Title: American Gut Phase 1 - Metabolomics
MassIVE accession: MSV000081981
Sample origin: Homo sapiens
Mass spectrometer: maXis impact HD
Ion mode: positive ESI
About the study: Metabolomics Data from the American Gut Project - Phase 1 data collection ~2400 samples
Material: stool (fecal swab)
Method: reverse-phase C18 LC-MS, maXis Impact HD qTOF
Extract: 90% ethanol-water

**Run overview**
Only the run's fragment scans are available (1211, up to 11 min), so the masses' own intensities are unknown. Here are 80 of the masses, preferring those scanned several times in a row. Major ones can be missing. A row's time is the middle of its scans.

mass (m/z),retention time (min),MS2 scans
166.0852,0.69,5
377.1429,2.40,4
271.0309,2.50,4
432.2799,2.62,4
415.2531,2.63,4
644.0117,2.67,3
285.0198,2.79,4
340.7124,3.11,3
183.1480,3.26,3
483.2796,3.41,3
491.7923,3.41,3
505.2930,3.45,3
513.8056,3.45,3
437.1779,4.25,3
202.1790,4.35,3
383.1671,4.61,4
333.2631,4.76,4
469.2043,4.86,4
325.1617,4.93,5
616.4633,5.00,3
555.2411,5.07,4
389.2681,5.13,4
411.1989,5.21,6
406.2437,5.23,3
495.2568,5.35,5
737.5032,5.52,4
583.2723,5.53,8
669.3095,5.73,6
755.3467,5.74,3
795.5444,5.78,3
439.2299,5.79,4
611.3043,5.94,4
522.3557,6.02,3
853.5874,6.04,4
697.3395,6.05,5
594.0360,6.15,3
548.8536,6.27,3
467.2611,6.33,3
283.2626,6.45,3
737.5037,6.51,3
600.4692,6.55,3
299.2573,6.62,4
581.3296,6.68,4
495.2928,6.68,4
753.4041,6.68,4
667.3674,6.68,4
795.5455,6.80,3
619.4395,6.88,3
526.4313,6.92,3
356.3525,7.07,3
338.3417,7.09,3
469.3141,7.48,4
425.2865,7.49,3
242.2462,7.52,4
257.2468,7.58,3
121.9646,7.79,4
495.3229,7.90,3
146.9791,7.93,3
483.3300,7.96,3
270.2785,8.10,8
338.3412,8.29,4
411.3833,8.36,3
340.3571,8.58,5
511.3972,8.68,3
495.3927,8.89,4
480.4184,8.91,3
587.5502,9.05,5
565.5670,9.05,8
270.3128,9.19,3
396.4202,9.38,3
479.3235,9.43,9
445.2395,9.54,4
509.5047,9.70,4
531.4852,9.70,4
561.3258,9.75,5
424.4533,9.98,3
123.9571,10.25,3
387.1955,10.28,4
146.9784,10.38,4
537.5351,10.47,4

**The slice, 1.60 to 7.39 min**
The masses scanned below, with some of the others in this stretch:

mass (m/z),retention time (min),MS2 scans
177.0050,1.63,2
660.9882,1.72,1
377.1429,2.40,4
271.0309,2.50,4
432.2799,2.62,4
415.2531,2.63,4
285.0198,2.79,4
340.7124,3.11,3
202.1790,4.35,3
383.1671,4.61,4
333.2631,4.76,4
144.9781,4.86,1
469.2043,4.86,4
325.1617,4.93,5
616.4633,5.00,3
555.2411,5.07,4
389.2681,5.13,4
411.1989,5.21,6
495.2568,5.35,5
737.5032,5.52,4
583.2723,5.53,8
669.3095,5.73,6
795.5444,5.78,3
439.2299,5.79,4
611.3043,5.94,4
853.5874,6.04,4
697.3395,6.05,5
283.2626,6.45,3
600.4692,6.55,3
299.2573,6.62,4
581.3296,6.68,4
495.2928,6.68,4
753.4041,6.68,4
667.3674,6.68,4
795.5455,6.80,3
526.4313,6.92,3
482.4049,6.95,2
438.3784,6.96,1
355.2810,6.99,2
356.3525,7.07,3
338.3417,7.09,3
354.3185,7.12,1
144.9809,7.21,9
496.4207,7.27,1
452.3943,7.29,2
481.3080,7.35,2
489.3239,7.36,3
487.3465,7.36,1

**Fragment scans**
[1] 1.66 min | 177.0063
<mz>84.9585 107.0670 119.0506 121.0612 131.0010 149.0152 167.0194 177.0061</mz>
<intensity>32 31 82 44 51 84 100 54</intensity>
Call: Likely metal adduct ion. This scan alone may not settle the call.

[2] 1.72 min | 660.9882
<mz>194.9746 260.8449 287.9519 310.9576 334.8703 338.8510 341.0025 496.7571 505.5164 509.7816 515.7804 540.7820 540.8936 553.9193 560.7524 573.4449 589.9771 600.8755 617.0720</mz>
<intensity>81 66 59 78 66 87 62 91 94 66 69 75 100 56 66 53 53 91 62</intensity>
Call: Likely inorganic or metal-containing ion.

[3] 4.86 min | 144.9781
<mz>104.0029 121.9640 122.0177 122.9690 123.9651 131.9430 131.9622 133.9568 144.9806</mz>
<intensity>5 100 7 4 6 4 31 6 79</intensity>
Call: Likely inorganic or metal-containing ion.

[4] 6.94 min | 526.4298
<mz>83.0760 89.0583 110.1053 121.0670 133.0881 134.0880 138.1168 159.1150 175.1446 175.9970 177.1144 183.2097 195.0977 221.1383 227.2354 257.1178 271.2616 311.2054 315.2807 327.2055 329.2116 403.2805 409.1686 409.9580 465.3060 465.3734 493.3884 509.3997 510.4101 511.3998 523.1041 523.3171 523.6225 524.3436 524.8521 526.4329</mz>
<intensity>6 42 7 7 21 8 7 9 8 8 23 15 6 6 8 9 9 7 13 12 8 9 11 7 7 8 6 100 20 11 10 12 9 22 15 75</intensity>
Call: Best ion formula, uncertain: C27H60NO8+. This scan alone may not settle the call.

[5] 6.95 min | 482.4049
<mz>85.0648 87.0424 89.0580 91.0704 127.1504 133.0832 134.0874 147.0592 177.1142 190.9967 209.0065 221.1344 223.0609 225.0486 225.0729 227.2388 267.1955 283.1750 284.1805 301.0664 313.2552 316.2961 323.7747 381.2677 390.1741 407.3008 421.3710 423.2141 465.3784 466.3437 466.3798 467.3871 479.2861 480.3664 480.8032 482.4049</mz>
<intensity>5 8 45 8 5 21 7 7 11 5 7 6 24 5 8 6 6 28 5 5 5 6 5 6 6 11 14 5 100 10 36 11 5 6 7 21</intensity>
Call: Ion formula C25H56NO7+; adduct and structure open. This scan alone may not settle the call.

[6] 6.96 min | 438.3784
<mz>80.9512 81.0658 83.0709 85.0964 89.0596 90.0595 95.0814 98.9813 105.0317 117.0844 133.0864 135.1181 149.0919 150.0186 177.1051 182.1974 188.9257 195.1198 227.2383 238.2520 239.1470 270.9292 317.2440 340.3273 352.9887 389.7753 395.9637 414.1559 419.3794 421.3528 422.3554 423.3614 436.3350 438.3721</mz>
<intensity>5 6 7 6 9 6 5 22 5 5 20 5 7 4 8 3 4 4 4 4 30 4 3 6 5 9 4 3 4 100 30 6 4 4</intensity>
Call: Best ion formula, uncertain: C23H52NO6+. Another ion of the same compound would help confirm this.
Annotated peaks: 239.1470 = C10H23O6+ | 421.3528 = C23H49O6+ loss of NH3

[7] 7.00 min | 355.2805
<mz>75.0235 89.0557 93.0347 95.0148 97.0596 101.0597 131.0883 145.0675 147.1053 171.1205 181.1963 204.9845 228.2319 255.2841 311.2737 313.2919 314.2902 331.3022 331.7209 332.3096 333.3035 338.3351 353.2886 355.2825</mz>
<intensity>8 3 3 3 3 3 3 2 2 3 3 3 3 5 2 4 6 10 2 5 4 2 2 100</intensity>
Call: Ion formula C19H40NaO4+; adduct and structure open. Another ion of the same compound would help confirm this.

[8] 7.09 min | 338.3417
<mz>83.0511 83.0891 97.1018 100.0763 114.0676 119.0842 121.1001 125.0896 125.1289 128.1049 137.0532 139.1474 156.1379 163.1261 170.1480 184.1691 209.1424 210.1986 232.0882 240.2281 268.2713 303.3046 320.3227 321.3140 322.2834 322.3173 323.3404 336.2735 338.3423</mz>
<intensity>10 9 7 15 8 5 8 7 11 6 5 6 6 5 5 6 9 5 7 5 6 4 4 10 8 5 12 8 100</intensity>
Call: Ion C22H44NO+, likely [M+H]+ of C22H43NO; structure open.

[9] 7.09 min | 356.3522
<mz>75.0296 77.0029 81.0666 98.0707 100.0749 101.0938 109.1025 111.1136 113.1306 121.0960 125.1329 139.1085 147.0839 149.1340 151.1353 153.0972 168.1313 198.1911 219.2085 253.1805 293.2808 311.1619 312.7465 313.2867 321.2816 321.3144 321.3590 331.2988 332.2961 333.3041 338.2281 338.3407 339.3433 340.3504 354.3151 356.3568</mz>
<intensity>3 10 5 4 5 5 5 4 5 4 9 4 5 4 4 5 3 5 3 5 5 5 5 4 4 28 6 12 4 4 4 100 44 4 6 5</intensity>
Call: Ion C22H46NO2+, likely [M+H]+ of C22H45NO2; structure open.
Annotated peaks: 100.0749 = C5H10NO+ | 125.1329 = C9H17+ | 321.3144 = C22H41O+ loss of H2O + NH3 | 338.3407 = C22H44NO+ loss of H2O

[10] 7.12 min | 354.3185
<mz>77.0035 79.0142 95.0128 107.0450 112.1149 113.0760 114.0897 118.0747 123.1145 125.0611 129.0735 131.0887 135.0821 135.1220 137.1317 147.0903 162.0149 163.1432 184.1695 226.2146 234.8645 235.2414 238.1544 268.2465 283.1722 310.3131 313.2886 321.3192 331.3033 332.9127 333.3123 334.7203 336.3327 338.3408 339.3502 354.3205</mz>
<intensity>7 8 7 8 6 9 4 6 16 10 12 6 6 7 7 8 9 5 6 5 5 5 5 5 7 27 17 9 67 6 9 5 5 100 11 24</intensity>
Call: Low-mass fragments fit 137.1317 C10H17+, 95.0128 C5H3O2+.

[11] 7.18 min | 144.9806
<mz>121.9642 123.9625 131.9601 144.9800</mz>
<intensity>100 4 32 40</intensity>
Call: Likely inorganic or metal-containing ion.

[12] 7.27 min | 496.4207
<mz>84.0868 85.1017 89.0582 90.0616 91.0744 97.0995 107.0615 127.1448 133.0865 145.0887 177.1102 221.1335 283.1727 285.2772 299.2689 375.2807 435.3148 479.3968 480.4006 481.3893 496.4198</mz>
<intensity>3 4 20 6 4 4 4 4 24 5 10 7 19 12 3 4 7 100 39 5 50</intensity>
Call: Best ion formula, uncertain: C26H58NO7+. This scan alone may not settle the call.

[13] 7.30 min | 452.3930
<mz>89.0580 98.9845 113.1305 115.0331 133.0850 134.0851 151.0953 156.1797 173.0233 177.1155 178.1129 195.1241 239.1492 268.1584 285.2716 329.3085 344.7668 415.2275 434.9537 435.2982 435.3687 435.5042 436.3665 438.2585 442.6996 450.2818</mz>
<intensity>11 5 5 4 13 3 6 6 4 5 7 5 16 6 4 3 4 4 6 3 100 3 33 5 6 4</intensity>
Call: Best ion formula, uncertain: C24H54NO6+. Another ion of the same compound would help confirm this.
Annotated peaks: 151.0953 = C6H15O4+ | 239.1492 = C10H23O6+ | 435.3687 = C24H51O6+ loss of NH3

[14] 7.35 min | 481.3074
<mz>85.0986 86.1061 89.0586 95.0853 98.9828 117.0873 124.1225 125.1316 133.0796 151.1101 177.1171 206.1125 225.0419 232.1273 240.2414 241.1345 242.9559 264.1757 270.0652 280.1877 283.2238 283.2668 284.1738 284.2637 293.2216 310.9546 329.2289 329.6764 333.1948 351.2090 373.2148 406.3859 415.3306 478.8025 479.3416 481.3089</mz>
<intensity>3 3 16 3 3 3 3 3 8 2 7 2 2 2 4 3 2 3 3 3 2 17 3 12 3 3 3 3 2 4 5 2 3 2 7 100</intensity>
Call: Low-mass fragments fit 125.1316 C9H17+, 95.0853 C7H11+, 89.0586 C4H9O2+. Often a marker: 89.0586 (polyethylene glycol unit); isomers are possible.

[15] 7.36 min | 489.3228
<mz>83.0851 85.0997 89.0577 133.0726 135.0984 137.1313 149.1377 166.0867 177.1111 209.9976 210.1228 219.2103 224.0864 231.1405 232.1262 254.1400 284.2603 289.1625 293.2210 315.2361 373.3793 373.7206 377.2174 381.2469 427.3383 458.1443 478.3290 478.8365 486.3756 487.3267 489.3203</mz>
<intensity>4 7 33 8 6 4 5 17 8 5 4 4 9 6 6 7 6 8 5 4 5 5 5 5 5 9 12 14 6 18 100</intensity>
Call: Low-mass fragments fit 166.0867 C9H12NO2+, 83.0851 C6H11+.

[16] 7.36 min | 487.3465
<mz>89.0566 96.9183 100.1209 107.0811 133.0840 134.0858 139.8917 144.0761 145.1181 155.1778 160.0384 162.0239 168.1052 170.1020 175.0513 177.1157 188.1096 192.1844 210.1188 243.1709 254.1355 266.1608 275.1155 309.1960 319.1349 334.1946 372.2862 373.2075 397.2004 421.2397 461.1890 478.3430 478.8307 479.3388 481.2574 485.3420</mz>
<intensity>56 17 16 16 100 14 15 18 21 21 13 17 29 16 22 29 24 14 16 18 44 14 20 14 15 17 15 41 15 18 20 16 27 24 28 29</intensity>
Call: Low-mass fragments fit 144.0761 C5H10N3O2+, 107.0811 C3H11N2O2+.

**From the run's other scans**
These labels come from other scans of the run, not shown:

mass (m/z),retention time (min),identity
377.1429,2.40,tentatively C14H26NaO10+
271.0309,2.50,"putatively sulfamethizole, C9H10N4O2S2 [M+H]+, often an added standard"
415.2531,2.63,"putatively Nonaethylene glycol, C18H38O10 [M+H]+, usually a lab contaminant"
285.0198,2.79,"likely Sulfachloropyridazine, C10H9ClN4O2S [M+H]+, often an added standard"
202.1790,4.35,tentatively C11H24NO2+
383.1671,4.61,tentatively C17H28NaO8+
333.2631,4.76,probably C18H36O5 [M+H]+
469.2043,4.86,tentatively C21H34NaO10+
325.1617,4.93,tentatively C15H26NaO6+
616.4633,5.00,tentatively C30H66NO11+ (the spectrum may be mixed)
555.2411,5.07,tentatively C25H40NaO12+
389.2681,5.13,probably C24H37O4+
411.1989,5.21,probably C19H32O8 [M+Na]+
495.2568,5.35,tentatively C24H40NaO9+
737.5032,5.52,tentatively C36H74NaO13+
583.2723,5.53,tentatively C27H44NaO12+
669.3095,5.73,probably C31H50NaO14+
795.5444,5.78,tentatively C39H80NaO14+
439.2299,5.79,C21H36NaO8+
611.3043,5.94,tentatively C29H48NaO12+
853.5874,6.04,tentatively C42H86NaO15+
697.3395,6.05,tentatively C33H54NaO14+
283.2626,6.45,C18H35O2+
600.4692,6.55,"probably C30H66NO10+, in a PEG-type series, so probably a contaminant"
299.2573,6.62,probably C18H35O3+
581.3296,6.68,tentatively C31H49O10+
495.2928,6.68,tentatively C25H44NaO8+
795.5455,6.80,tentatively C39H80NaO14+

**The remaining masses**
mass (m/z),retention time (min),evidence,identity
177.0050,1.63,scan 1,probably a metal adduct ion
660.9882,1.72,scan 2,probably an inorganic or metal-containing ion
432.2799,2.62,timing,"probably [M+NH4]+ of the molecule that gives 415.2531 (putatively Nonaethylene glycol), usually a lab contaminant"
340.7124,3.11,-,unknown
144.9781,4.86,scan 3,probably an inorganic or metal-containing ion
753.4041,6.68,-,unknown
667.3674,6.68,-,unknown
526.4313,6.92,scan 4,"tentatively C27H60NO8+, in a PEG-type series, so probably a contaminant"
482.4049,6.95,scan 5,"probably C25H56NO7+, in a PEG-type series, so probably a contaminant"
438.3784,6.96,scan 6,"tentatively C23H52NO6+, in a PEG-type series, so probably a contaminant"
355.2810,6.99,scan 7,probably C19H40NaO4+
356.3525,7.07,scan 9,probably C22H45NO2 [M+H]+
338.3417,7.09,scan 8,probably C22H43NO [M+H]+
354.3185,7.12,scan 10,unknown
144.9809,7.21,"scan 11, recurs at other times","probably an inorganic or metal-containing ion (perhaps background, or a peak's tail)"
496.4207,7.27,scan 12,tentatively C26H58NO7+
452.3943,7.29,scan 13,tentatively C24H54NO6+
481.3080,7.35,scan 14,unknown
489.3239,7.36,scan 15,unknown
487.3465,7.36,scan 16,unknown

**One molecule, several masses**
- At 2.63 min, 2 masses probably come from one molecule, putatively Nonaethylene glycol (C18H38O10), usually a lab contaminant: 415.2531 [M+H]+ and 432.2799 [M+NH4]+.